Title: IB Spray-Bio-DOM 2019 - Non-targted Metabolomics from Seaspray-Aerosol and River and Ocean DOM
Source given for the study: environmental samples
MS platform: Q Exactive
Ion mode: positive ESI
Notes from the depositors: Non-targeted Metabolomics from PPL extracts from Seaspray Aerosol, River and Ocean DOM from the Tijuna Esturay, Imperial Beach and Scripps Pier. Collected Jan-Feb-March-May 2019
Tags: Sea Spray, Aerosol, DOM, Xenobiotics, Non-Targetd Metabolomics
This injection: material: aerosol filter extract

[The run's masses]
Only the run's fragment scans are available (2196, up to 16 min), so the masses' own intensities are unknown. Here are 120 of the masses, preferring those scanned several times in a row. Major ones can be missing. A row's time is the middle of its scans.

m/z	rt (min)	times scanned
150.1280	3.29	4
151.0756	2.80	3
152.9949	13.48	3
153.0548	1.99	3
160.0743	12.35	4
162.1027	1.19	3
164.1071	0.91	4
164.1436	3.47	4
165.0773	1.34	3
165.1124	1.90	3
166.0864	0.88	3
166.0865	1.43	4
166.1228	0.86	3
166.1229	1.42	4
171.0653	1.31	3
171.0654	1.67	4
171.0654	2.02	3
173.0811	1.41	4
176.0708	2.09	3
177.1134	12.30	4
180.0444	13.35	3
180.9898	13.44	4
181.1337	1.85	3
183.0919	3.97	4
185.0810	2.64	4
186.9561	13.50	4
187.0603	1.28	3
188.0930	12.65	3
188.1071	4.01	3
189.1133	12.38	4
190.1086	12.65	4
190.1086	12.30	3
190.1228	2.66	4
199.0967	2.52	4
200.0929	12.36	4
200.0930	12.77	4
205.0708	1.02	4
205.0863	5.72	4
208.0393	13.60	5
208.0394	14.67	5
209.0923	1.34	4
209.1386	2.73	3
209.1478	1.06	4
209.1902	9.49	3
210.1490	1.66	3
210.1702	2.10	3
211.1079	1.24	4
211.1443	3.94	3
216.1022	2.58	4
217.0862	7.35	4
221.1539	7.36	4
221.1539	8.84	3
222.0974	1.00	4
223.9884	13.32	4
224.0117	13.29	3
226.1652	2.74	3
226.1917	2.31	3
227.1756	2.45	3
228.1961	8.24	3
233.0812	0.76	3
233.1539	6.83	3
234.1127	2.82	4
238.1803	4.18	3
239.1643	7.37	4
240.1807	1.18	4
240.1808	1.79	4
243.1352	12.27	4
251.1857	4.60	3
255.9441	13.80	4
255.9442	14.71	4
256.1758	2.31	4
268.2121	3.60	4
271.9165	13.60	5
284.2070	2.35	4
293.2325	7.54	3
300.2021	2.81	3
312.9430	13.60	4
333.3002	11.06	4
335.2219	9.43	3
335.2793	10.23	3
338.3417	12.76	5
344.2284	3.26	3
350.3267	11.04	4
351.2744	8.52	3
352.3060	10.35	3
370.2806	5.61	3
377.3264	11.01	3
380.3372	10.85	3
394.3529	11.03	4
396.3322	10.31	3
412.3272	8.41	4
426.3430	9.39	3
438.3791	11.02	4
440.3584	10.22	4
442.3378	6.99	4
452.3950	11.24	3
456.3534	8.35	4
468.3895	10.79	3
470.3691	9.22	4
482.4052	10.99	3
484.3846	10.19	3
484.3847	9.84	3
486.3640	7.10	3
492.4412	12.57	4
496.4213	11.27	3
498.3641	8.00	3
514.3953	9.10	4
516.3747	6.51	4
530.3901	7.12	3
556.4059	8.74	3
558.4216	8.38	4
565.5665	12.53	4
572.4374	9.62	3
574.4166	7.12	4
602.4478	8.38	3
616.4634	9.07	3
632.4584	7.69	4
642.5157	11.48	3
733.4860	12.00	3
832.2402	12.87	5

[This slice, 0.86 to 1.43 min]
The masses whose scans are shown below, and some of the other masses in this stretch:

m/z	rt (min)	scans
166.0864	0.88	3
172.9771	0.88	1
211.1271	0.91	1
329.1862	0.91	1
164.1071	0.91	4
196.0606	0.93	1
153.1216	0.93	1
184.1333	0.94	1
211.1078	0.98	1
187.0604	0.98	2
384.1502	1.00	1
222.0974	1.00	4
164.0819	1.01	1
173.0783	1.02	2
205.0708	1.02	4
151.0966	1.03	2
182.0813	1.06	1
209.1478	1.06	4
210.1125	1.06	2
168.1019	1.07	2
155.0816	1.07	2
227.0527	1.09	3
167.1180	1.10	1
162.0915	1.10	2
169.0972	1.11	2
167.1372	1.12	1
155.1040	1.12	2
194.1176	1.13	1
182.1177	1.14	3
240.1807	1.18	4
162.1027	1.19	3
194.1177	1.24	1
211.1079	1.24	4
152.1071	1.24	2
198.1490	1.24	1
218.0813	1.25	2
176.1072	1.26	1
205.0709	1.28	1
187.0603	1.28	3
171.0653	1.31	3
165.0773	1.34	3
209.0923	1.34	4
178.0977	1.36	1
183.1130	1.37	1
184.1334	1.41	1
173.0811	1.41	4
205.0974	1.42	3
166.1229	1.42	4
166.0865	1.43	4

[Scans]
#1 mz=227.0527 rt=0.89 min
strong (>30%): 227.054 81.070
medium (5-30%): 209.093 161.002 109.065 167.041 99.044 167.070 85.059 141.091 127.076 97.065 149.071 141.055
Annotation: Ion C8H12NaO6+, likely [M+Na]+ of C8H12O6; structure open. Another ion of the same compound would help confirm this. (p = 0.72).
Fragment ions:
- 81.070: C6H9+
- 97.065: C6H9O+
- 99.044: C5H7O2+
- 109.065: C7H9O+
- 141.055: C7H9O3+
- 227.054: C8H12NaO6+ (precursor)

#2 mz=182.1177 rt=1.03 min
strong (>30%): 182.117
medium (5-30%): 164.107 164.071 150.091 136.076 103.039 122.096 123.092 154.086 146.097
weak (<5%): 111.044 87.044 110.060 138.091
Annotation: The ion is C10H16NO2+. (p = 0.99).
Fragment ions:
- 87.044: C4H7O2+
- 110.060: C6H8NO+
- 111.044: C6H7O2+
- 122.096: C8H12N+
- 136.076: C8H10NO+
- 138.091: C8H12NO+
- 146.097: C10H12N+
- 150.091: C9H12NO+
- 154.086: C8H12NO2+
- 164.107: C10H14NO+
- 182.117: C10H16NO2+ (precursor)

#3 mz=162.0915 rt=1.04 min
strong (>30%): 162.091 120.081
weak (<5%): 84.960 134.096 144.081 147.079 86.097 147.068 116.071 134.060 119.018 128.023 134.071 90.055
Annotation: The ion is C10H12NO+. (p = 0.99).
Fragment ions:
- 120.081: C8H10N+
- 134.060: C8H8NO+
- 134.096: C9H12N+
- 144.081: C10H10N+
- 162.091: C10H12NO+ (precursor)

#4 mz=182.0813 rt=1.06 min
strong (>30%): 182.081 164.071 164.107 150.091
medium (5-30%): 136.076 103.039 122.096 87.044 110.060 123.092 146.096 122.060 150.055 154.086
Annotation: Ion C9H12NO3+, likely [M+H]+ of C9H11NO3; structure open. (p = 0.85).
Possible structures for C9H11NO3 [M+H]+ (probability):
- Tyrosine, NC(Cc1ccc(O)cc1)C(=O)O: 0.12
- 3-(ethylamino)-4-hydroxybenzoic acid, CCNc1cc(C(=O)O)ccc1O: 0.04
- other: 0.84
Fragment ions:
- 87.044: C4H7O2+
- 103.039: C4H7O3+
- 110.060: C6H8NO+
- 122.060: C7H8NO+
- 136.076: C8H10NO+
- 150.055: C8H8NO2+
- 154.086: C8H12NO2+
- 164.071: C9H10NO2+
- 182.081: C9H12NO3+ (precursor)

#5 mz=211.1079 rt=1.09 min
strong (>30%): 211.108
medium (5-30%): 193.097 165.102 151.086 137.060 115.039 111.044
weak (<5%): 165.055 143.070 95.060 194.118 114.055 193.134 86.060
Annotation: The ion is C10H15N2O3+. (p = 0.99).
Fragment ions:
- 86.060: C4H8NO+
- 95.060: C5H7N2+
- 111.044: C6H7O2+
- 114.055: C5H8NO2+
- 115.039: C5H7O3+
- 137.060: C8H9O2+
- 143.070: C7H11O3+
- 151.086: C8H11N2O+
- 165.055: C9H9O3+
- 165.102: C9H13N2O+
- 193.097: C10H13N2O2+
- 211.108: C10H15N2O3+ (precursor)

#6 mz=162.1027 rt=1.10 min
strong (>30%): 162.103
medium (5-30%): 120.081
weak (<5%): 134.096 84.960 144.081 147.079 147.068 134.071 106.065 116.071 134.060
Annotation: Ion C9H12N3+, likely [M+H]+ of C9H11N3; structure open. (p = 0.75).
Fragment ions:
- 106.065: C7H8N+
- 120.081: C8H10N+
- 134.071: C7H8N3+
- 162.103: C9H12N3+ (precursor)

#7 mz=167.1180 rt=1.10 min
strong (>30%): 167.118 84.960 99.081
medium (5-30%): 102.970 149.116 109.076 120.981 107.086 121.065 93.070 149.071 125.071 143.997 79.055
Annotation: Tentative composition C9H15N2O+.

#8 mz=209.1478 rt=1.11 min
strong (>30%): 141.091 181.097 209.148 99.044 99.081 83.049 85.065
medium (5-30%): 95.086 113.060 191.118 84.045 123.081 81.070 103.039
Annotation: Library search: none. Formula: undetermined.

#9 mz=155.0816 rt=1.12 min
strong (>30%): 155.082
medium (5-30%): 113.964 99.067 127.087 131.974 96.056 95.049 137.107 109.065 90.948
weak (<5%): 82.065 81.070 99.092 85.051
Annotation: Tentative composition C7H11N2O2+.

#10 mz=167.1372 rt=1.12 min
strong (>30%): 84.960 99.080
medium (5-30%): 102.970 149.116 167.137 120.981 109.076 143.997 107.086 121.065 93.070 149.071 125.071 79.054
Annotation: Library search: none. Formula: undetermined.

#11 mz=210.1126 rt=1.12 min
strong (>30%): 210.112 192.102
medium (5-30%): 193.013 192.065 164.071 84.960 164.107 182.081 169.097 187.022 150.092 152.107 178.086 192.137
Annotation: The ion is C11H16NO3+. (p = 1.00).
Possible structures for C11H15NO3 [M+H]+ (probability):
- p-Lactophenetide, CCOc1ccc(NC(=O)C(C)O)cc1: 0.20
- other: 0.80
Fragment ions:
- 150.092: C9H12NO+
- 152.107: C9H14NO+
- 164.071: C9H10NO2+
- 164.107: C10H14NO+
- 178.086: C10H12NO2+
- 182.081: C9H12NO3+
- 192.102: C11H14NO2+
- 210.112: C11H16NO3+ (precursor)

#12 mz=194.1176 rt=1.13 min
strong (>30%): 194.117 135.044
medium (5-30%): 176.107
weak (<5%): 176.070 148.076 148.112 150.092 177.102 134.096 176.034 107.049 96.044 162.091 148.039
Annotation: The ion is C11H16NO2+. (p = 1.00).
Fragment ions:
- 96.044: C5H6NO+
- 107.049: C7H7O+
- 134.096: C9H12N+
- 135.044: C8H7O2+
- 148.076: C9H10NO+
- 148.112: C10H14N+
- 150.092: C9H12NO+
- 162.091: C10H12NO+
- 176.107: C11H14NO+
- 194.117: C11H16NO2+ (precursor)

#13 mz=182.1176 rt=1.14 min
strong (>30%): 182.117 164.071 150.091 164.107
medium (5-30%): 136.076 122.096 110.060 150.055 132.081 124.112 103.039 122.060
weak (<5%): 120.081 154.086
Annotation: The ion is C10H16NO2+. (p = 0.99).
Fragment ions:
- 110.060: C6H8NO+
- 120.081: C8H10N+
- 122.060: C7H8NO+
- 122.096: C8H12N+
- 124.112: C8H14N+
- 132.081: C9H10N+
- 136.076: C8H10NO+
- 150.091: C9H12NO+
- 154.086: C8H12NO2+
- 164.107: C10H14NO+
- 182.117: C10H16NO2+ (precursor)

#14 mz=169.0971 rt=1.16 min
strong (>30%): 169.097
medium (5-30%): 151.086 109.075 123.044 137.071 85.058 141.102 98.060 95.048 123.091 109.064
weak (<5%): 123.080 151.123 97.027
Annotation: The ion is C8H13N2O2+. This scan alone may not settle the call.

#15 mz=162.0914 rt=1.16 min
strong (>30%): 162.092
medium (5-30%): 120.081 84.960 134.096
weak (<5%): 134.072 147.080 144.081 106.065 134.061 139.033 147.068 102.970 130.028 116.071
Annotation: The ion is C10H12NO+. (p = 0.99).
Fragment ions:
- 106.065: C7H8N+
- 120.081: C8H10N+
- 134.061: C8H8NO+
- 134.072: C9H10O+•
- 134.096: C9H12N+
- 144.081: C10H10N+
- 162.092: C10H12NO+ (precursor)

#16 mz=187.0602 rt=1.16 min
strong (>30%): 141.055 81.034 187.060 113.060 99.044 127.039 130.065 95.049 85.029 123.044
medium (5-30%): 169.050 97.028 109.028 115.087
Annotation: The ion is C8H11O5+. (p = 0.99).
Fragment ions:
- 81.034: C5H5O+
- 85.029: C4H5O2+
- 95.049: C6H7O+
- 97.028: C5H5O2+
- 99.044: C5H7O2+
- 109.028: C6H5O2+
- 113.060: C6H9O2+
- 123.044: C7H7O2+
- 127.039: C6H7O3+
- 141.055: C7H9O3+
- 169.050: C8H9O4+
- 187.060: C8H11O5+ (precursor)

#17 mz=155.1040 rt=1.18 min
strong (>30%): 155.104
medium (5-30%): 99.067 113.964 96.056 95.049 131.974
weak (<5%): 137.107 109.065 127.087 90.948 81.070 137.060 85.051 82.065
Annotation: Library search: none. Formula: undetermined. Low-mass fragments fit 127.087 C6H11N2O+, 109.065 C7H9O+, 99.067 C3H7N4+, 96.056 C4H6N3+, 95.049 C6H7O+, 82.065 C5H8N+, 81.070 C6H9+.

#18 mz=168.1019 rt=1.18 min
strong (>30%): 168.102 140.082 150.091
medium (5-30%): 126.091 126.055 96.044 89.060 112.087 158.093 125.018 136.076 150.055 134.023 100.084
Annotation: The ion is C9H14NO2+. (p = 0.98).
Fragment ions:
- 96.044: C5H6NO+
- 126.055: C6H8NO2+
- 126.091: C7H12NO+
- 136.076: C8H10NO+
- 150.091: C9H12NO+
- 168.102: C9H14NO2+ (precursor)

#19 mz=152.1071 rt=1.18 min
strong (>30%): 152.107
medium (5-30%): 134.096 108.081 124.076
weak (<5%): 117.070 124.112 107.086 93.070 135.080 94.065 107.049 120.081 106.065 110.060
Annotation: The ion is C9H14NO+. (p = 1.00).
Fragment ions:
- 93.070: C7H9+
- 94.065: C6H8N+
- 106.065: C7H8N+
- 107.049: C7H7O+
- 107.086: C8H11+
- 108.081: C7H10N+
- 110.060: C6H8NO+
- 117.070: C9H9+
- 120.081: C8H10N+
- 124.076: C7H10NO+
- 124.112: C8H14N+
- 134.096: C9H12N+
- 135.080: C9H11O+
- 152.107: C9H14NO+ (precursor)

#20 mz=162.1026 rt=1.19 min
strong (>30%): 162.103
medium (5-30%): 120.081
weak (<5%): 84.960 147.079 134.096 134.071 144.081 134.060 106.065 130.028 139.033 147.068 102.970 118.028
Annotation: Ion C9H12N3+, likely [M+H]+ of C9H11N3; structure open.

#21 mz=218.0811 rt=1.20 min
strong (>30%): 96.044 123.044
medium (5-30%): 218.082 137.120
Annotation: The ion is C12H12NO3+. (p = 1.00).
Fragment ions:
- 96.044: C5H6NO+
- 123.044: C7H7O2+
- 218.082: C12H12NO3+ (precursor)

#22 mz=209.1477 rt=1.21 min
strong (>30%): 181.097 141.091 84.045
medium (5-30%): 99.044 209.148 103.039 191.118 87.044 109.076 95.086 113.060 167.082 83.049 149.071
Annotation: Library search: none. Formula: undetermined.

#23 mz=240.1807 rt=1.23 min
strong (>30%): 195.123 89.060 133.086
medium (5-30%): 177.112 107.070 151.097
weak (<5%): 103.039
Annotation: Ion C10H26NO5+, likely [M+NH4]+ of C10H22O5; structure open. (p = 0.94). Class: Organooxygen compounds.
Possible structures for C10H22O5 [M+NH4]+ (probability):
- 3,6,9,12-Tetraoxatetradecan-1-ol, CCOCCOCCOCCOCCO: 0.43
- other: 0.57
Fragment ions:
- 89.060: C4H9O2+
- 103.039: C4H7O3+
- 107.070: C4H11O3+
- 151.097: C6H15O4+
- 177.112: C8H17O4+
- 195.123: C8H19O5+

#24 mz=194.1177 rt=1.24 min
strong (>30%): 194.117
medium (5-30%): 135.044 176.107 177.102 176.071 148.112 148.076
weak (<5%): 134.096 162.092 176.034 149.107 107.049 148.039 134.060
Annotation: The ion is C11H16NO2+. This scan alone may not settle the call. (p = 0.96).
Fragment ions:
- 107.049: C7H7O+
- 134.060: C8H8NO+
- 134.096: C9H12N+
- 135.044: C8H7O2+
- 148.076: C9H10NO+
- 148.112: C10H14N+
- 162.092: C10H12NO+
- 176.107: C11H14NO+
- 194.117: C11H16NO2+ (precursor)

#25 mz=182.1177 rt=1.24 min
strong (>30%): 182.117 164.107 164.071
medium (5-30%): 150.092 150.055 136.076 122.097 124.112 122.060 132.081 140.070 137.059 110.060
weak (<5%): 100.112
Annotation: The ion is C10H16NO2+. (p = 0.99).
Fragment ions:
- 100.112: C6H14N+
- 110.060: C6H8NO+
- 122.060: C7H8NO+
- 122.097: C8H12N+
- 124.112: C8H14N+
- 132.081: C9H10N+
- 136.076: C8H10NO+
- 137.059: C8H9O2+
- 140.070: C7H10NO2+
- 150.092: C9H12NO+
- 164.107: C10H14NO+
- 182.117: C10H16NO2+ (precursor)

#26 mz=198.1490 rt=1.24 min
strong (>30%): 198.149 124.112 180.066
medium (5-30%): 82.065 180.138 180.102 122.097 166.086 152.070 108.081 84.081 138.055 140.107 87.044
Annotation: Tentative composition C11H20NO2+. (p = 0.81).
Fragment ions:
- 82.065: C5H8N+
- 84.081: C5H10N+
- 87.044: C4H7O2+
- 108.081: C7H10N+
- 122.097: C8H12N+
- 124.112: C8H14N+
- 140.107: C8H14NO+
- 180.138: C11H18NO+
- 198.149: C11H20NO2+ (precursor)

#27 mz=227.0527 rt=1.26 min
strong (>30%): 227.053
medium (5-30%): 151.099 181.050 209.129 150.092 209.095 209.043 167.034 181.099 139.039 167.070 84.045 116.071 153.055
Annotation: Tentative composition C8H12NaO6+.

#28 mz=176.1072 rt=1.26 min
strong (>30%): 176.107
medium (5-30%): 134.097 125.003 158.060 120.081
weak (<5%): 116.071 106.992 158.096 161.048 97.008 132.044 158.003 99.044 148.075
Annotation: The ion is C11H14NO+.

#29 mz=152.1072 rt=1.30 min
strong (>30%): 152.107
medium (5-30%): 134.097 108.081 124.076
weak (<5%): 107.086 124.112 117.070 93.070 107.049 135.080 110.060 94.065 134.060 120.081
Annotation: The ion is C9H14NO+. (p = 1.00).
Fragment ions:
- 93.070: C7H9+
- 94.065: C6H8N+
- 107.049: C7H7O+
- 107.086: C8H11+
- 108.081: C7H10N+
- 110.060: C6H8NO+
- 117.070: C9H9+
- 120.081: C8H10N+
- 124.076: C7H10NO+
- 124.112: C8H14N+
- 134.097: C9H12N+
- 135.080: C9H11O+
- 152.107: C9H14NO+ (precursor)

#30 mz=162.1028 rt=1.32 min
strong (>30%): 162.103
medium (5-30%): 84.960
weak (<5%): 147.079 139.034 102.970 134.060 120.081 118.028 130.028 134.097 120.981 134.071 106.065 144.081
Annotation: The ion is C9H12N3+. This scan alone may not settle the call.

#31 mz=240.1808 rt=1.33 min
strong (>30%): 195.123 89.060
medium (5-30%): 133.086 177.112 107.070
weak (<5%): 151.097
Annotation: [M+NH4]+ of C10H22O5, probably 3,6,9,12-Tetraoxatetradecan-1-ol, CCOCCOCCOCCOCCO. (p = 0.73). Class: Organooxygen compounds.
Possible structures for C10H22O5 [M+NH4]+ (probability):
- 3,6,9,12-Tetraoxatetradecan-1-ol, CCOCCOCCOCCOCCO: 0.73
- other: 0.27
Fragment ions:
- 89.060: C4H9O2+
- 107.070: C4H11O3+ (*OCCOCCO)
- 151.097: C6H15O4+ (*OCCOCCOCCO)
- 177.112: C8H17O4+
- 195.123: C8H19O5+

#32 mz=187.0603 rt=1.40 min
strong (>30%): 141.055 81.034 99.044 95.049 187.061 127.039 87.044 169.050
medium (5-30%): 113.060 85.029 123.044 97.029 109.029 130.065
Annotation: The ion is C8H11O5+. (p = 0.99).
Fragment ions:
- 81.034: C5H5O+
- 85.029: C4H5O2+
- 87.044: C4H7O2+
- 95.049: C6H7O+
- 97.029: C5H5O2+
- 99.044: C5H7O2+
- 109.029: C6H5O2+
- 113.060: C6H9O2+
- 123.044: C7H7O2+
- 127.039: C6H7O3+
- 141.055: C7H9O3+
- 169.050: C8H9O4+
- 187.061: C8H11O5+ (precursor)

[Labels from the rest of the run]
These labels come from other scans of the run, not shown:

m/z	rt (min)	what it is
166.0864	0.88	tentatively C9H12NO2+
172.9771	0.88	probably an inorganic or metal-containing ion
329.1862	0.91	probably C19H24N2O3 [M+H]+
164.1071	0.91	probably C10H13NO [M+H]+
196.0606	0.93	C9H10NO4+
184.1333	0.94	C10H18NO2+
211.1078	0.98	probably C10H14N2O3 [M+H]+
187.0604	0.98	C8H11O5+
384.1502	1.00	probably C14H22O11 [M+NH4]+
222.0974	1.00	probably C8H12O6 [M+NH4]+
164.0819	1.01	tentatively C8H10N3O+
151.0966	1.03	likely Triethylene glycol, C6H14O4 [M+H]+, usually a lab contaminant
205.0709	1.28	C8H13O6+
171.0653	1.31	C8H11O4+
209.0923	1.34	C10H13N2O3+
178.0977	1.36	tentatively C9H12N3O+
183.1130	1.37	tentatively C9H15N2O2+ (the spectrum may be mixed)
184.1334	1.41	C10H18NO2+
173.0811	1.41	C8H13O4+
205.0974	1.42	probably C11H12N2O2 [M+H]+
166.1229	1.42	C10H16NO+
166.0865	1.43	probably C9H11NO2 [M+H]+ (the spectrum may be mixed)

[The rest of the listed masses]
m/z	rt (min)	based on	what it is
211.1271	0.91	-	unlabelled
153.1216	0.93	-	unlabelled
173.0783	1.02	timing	probably [M+Na]+ of the molecule that gives 151.0966 (likely Triethylene glycol), usually a lab contaminant
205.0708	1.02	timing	probably [M+H]+ of the molecule that gives 227.0527 (C8H12O6)
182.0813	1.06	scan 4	probably C9H11NO3 [M+H]+
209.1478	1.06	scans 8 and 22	unlabelled
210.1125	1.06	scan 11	C11H16NO3+
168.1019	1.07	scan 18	C9H14NO2+
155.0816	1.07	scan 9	tentatively C7H11N2O2+
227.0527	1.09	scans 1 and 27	probably C8H12O6 [M+Na]+
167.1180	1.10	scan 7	tentatively C9H15N2O+
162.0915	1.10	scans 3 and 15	C10H12NO+
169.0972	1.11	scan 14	probably C8H13N2O2+
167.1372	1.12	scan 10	unlabelled
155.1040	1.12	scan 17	unlabelled
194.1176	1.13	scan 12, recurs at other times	C11H16NO2+ (perhaps background, or a peak's tail)
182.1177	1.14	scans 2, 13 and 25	C10H16NO2+
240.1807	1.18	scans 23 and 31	likely 3,6,9,12-Tetraoxatetradecan-1-ol, C10H22O5 [M+NH4]+, usually a lab contaminant
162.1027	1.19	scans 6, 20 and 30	probably C9H11N3 [M+H]+
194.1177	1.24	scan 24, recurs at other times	probably C11H16NO2+ (perhaps background, or a peak's tail)
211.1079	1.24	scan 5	C10H15N2O3+
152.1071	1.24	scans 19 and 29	C9H14NO+
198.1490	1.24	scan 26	tentatively C11H20NO2+
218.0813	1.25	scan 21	C12H12NO3+
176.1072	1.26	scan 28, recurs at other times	probably C11H14NO+ (perhaps background, or a peak's tail)
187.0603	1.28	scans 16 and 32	C8H11O5+
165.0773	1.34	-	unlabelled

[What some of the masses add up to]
- At 1.03 min, 2 masses probably come from one molecule, likely Triethylene glycol (C6H14O4), usually a lab contaminant: 151.0966 [M+H]+ and 173.0783 [M+Na]+.
- At 1.09 min, 2 masses probably come from one molecule, C8H12O6: 227.0527 [M+Na]+ and 205.0708 [M+H]+.